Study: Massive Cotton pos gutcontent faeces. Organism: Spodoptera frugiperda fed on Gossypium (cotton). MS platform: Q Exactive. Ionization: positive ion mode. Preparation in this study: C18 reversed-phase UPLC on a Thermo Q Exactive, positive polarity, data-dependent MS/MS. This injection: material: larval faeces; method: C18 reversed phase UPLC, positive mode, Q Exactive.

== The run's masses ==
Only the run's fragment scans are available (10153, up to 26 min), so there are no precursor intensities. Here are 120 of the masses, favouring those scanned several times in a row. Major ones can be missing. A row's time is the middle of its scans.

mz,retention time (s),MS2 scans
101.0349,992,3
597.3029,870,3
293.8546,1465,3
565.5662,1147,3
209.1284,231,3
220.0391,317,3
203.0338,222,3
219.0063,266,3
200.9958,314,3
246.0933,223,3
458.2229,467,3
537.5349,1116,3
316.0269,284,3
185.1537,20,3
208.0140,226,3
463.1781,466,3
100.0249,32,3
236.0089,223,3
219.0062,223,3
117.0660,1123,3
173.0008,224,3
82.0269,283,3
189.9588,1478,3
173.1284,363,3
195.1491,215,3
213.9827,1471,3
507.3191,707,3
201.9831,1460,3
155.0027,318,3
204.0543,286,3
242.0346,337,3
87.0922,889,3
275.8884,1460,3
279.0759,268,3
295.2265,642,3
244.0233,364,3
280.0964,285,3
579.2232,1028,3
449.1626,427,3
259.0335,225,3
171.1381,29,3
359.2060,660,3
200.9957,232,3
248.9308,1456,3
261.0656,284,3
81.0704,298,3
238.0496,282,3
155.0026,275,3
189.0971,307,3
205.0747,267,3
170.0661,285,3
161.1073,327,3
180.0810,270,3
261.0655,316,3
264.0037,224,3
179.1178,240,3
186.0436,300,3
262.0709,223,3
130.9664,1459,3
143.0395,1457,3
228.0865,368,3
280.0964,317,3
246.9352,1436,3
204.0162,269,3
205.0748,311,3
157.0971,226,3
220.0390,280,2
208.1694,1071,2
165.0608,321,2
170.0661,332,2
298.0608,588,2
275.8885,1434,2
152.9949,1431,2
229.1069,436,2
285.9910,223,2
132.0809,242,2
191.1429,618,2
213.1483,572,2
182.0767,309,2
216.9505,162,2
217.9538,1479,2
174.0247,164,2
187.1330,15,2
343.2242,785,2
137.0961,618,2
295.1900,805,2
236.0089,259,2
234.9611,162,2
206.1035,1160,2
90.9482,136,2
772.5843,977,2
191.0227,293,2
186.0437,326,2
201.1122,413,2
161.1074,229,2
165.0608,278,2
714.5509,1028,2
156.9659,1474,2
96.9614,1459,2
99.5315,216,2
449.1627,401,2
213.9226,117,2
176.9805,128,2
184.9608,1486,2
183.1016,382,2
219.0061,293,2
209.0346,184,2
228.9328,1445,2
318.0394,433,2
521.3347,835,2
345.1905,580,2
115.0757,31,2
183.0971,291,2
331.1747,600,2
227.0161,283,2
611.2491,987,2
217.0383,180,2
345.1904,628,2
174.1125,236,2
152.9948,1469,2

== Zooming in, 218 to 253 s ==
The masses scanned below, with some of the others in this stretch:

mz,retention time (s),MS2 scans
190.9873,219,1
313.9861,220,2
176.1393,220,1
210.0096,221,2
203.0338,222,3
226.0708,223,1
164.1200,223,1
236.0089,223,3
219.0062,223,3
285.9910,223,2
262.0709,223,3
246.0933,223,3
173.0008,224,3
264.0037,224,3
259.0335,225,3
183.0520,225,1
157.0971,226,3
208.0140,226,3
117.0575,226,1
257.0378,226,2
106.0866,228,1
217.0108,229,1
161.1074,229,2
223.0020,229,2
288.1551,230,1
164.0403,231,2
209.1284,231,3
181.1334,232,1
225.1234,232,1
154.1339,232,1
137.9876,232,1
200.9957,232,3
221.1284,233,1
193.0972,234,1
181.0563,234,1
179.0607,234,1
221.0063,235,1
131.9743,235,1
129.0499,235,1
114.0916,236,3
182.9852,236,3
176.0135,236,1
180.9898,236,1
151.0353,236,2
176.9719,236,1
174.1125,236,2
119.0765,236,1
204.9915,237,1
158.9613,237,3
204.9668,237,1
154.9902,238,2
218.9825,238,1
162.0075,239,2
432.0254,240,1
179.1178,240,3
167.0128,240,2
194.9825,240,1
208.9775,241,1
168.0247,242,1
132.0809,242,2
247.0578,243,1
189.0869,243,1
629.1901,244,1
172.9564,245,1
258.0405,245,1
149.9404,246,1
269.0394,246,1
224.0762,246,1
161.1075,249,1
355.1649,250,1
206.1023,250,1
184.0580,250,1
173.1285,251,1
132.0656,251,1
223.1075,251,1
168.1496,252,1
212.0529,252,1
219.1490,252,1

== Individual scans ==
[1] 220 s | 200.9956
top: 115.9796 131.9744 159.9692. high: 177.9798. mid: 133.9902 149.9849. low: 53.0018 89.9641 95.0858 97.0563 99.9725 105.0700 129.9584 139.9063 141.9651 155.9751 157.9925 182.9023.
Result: Reads as inorganic or metal-containing ion. Confidence 0.80.

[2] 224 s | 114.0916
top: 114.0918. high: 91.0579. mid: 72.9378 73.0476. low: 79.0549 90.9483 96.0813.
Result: The ion is C6H12NO+. This scan alone may not settle the call. Some main peaks are unassigned, so the spectrum may be mixed.

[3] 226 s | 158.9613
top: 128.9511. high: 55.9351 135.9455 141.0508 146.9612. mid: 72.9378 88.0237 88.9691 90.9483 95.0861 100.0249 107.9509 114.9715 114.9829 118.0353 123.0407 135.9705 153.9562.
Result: Reads as salt cluster ion. Confidence 0.80.

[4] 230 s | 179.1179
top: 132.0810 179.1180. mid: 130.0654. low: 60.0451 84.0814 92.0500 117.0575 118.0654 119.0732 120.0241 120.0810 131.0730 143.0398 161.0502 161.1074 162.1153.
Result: The ion is C10H15N2O+. Confidence 1.00.
Assigned peaks:
  130.0654 C9H8N+
  132.0810 C9H10N+
  179.1180 C10H15N2O+ (precursor)

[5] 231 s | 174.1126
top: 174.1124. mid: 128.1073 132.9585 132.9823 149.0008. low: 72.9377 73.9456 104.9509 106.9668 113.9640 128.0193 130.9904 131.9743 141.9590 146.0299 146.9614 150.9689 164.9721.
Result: Ion C8H16NO3+, likely [M+H]+ of C8H15NO3; structure open.

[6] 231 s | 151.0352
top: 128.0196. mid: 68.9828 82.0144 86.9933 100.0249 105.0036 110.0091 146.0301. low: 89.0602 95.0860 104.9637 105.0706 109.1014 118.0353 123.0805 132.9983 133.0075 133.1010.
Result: Reads as magnesium adduct ion (MgC5H7N2O2+). This scan alone may not settle the call. Confidence 0.77.

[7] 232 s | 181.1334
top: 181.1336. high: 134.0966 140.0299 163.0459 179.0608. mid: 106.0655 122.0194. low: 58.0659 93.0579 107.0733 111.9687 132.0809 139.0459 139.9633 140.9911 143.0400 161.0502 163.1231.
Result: Ion C10H17N2O+, likely [M+H]+ of C10H16N2O; structure open.

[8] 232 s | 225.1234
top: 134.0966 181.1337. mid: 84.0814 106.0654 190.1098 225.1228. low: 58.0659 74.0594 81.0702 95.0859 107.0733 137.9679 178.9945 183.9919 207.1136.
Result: The ion is C11H17N2O3+. Confidence 0.94.
Assigned peaks:
  58.0659 C3H8N+
  74.0594 C3H8NO+
  81.0702 C6H9+
  84.0814 C5H10N+
  95.0859 C7H11+
  106.0654 C7H8N+
  134.0966 C9H12N+
  181.1337 C10H17N2O+
  190.1098 C11H14N2O+•
  207.1136 C11H15N2O2+
  225.1228 C11H17N2O3+ (precursor)

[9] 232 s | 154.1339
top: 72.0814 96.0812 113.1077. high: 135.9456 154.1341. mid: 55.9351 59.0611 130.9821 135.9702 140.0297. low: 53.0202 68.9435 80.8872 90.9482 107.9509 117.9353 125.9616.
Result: The ion is C8H16N3+. Confidence 1.00.
Assigned peaks:
  59.0611 C2H7N2+
  72.0814 C4H10N+
  96.0812 C6H10N+
  113.1077 C6H13N2+
  154.1341 C8H16N3+ (precursor)

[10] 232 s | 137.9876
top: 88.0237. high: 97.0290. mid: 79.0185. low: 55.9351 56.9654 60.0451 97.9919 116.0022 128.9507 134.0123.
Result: Reads as inorganic or metal-containing ion. This scan alone may not settle the call. Confidence 0.78.

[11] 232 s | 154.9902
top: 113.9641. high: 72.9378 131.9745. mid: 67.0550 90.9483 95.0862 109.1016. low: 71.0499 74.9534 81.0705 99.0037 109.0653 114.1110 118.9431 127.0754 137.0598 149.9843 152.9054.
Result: Reads as inorganic or metal-containing ion. Confidence 0.80.

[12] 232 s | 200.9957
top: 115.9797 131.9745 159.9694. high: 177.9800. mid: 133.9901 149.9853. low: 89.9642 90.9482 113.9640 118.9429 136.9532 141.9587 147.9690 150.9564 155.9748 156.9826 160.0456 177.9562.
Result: Reads as inorganic or metal-containing ion. Confidence 0.80.

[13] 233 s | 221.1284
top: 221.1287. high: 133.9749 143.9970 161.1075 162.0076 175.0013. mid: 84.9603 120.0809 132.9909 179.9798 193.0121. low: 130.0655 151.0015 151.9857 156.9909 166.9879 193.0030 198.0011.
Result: Mass differences fit C2H4O2 to 161.1075, C3H9NO2 to 130.0655. By mass alone: 161.1075 C10H13N2+, 130.0655 C9H8N+, 120.0809 C8H10N+. Possible markers: 120.0809 (phenylalanine immonium).

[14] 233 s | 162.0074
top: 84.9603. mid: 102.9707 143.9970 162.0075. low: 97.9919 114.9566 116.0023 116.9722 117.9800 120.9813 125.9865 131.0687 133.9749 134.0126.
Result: Reads as inorganic or metal-containing ion. Confidence 0.80.

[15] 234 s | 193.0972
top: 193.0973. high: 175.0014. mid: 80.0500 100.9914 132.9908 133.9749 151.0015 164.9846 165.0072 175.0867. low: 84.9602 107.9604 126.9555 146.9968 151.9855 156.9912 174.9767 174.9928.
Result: Ion C10H13N2O2+, likely [M+H]+ of C10H12N2O2; structure open.

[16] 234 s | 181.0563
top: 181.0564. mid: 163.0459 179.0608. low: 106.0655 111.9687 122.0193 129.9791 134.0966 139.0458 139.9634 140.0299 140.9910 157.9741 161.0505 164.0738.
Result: Mass differences fit H2O to 163.0459, HF to 161.0505, C2H2O to 139.0458. By mass alone: 106.0655 C7H8N+.

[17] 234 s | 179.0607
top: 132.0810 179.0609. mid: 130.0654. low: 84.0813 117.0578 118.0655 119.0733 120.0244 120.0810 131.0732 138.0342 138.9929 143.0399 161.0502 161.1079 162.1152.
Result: No confident match or formula.

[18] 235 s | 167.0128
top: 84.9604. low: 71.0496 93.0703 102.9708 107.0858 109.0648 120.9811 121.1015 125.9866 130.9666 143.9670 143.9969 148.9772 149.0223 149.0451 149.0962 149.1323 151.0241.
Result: Reads as inorganic or metal-containing ion. This scan alone may not settle the call. Confidence 0.78.

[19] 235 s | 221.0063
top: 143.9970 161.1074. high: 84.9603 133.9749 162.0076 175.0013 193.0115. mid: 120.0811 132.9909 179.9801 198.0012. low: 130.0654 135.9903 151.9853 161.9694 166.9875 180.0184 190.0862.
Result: Mass differences fit CO to 193.0115, CH2O2 to 175.0013.

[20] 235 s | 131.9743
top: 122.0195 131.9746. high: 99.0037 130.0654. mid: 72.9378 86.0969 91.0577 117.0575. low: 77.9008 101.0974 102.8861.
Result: Not annotated.

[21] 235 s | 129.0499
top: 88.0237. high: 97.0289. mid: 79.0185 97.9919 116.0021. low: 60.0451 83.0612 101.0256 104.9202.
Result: By mass alone: 83.0612 C4H7N2+, 60.0451 C2H6NO+.

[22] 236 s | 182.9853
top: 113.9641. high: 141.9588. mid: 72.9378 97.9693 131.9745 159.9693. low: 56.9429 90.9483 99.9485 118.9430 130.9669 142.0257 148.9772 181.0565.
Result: Reads as inorganic or metal-containing ion. Confidence 0.80.

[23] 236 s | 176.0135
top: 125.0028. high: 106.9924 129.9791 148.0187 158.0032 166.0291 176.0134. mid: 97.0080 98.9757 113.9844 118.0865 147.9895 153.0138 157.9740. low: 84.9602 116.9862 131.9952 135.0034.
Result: Mass differences fit H2O to 158.0032, CO to 148.0187.

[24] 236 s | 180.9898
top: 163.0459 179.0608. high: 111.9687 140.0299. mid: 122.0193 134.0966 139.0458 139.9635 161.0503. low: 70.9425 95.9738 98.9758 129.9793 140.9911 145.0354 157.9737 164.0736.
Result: Reads as inorganic or metal-containing ion. This scan alone may not settle the call. Confidence 0.78.

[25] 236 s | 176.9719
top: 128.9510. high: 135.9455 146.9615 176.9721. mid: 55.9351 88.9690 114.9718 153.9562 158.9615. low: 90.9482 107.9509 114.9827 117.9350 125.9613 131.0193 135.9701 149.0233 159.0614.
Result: Reads as inorganic or metal-containing ion. Confidence 0.80.

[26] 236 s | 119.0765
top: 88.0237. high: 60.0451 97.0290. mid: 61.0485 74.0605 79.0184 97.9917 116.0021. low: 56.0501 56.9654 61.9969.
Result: Unknown.

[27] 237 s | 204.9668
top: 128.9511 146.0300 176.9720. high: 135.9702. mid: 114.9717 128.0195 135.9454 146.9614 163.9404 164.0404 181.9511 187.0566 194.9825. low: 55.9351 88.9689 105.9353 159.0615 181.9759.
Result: Reads as inorganic or metal-containing ion. Confidence 0.80.

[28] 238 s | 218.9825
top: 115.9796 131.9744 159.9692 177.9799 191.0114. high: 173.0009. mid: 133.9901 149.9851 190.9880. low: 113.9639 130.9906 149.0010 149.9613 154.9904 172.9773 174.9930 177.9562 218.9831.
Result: Reads as inorganic or metal-containing ion. Confidence 0.65.

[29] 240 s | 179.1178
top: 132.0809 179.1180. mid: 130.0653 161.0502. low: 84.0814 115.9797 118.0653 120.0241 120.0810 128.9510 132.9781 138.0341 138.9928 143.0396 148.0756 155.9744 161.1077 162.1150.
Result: The ion is C10H15N2O+. Confidence 1.00.
Assigned peaks:
  130.0653 C9H8N+
  132.0809 C9H10N+
  179.1180 C10H15N2O+ (precursor)

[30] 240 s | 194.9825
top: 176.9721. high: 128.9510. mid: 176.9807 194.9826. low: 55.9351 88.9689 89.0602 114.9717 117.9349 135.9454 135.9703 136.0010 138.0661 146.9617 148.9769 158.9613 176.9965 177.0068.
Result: Reads as inorganic or metal-containing ion. Confidence 0.80.

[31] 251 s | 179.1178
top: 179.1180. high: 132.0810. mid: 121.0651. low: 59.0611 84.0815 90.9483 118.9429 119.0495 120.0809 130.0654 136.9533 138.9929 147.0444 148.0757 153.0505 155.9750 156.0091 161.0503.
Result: Mass differences fit CH5N to 148.0757. Tentative formulas, best first: C10H15N2O+, score 0.84. Under C10H15N2O+: assigned ions: 148.0757 C9H10NO+, 132.0810 C9H10N+, 130.0654 C9H8N+, 121.0651 C8H9O+, 120.0809 C8H10N+, 119.0495 C8H7O+, 84.0815 C5H10N+, 59.0611 C2H7N2+.

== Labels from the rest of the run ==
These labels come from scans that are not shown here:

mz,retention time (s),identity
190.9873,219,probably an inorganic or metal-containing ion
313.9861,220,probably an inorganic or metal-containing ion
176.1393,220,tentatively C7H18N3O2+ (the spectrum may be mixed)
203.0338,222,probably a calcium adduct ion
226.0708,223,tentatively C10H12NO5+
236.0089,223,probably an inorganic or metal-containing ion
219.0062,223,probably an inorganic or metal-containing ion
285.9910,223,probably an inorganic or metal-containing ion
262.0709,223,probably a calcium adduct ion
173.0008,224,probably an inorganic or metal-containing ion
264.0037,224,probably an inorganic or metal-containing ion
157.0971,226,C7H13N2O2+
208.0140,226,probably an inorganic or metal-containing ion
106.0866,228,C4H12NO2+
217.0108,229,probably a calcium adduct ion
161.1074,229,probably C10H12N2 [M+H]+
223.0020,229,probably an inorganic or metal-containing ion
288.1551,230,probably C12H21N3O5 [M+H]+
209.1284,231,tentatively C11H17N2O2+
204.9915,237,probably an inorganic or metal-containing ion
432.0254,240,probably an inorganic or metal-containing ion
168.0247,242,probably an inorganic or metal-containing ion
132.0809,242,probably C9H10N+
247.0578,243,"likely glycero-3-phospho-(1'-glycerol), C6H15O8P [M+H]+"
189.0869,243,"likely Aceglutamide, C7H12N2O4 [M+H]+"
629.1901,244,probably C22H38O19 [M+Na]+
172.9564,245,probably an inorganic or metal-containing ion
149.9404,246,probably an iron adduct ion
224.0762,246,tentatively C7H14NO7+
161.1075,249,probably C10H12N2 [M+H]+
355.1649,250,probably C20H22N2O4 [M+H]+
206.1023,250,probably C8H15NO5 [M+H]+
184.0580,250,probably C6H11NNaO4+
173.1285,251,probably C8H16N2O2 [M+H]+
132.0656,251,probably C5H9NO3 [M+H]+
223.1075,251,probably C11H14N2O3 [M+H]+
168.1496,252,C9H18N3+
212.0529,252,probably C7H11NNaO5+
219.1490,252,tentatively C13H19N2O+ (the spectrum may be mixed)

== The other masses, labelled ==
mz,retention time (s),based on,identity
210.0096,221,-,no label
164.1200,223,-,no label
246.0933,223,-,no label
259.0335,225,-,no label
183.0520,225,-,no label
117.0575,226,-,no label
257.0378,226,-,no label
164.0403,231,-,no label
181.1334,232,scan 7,probably C10H16N2O [M+H]+
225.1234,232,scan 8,C11H17N2O3+
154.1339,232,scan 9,C8H16N3+
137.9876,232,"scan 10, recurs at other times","probably an inorganic or metal-containing ion (perhaps background, or a peak's tail)"
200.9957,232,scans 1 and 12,probably an inorganic or metal-containing ion
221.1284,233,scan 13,no label
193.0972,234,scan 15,probably C10H12N2O2 [M+H]+
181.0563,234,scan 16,no label
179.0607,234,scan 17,no label
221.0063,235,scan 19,no label
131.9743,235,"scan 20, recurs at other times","no label (perhaps background, or a peak's tail)"
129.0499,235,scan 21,no label
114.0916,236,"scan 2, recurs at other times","probably C6H12NO+ (the spectrum may be mixed) (perhaps background, or a peak's tail)"
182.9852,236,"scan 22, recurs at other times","probably an inorganic or metal-containing ion (perhaps background, or a peak's tail)"
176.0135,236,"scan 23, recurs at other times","no label (perhaps background, or a peak's tail)"
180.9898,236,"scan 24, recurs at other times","probably an inorganic or metal-containing ion (perhaps background, or a peak's tail)"
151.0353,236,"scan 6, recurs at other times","probably a magnesium adduct ion (perhaps background, or a peak's tail)"
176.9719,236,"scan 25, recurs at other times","probably an inorganic or metal-containing ion (perhaps background, or a peak's tail)"
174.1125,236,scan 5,probably C8H15NO3 [M+H]+
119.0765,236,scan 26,no label
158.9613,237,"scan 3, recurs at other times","probably a salt cluster ion (perhaps background, or a peak's tail)"
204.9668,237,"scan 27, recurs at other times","probably an inorganic or metal-containing ion (perhaps background, or a peak's tail)"
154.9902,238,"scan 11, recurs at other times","probably an inorganic or metal-containing ion (perhaps background, or a peak's tail)"
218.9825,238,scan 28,probably an inorganic or metal-containing ion
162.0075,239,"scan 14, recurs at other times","probably an inorganic or metal-containing ion (perhaps background, or a peak's tail)"
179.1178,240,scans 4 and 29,C10H15N2O+
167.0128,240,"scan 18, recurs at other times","probably an inorganic or metal-containing ion (perhaps background, or a peak's tail)"
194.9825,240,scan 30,probably an inorganic or metal-containing ion
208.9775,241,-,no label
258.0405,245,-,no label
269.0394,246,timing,probably [M+Na]+ of the molecule that gives 247.0578 (likely glycero-3-phospho-(1'-glycerol))

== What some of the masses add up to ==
- At 243 s, 2 masses probably come from one molecule, likely glycero-3-phospho-(1'-glycerol) (C6H15O8P): 247.0578 [M+H]+ and 269.0394 [M+Na]+.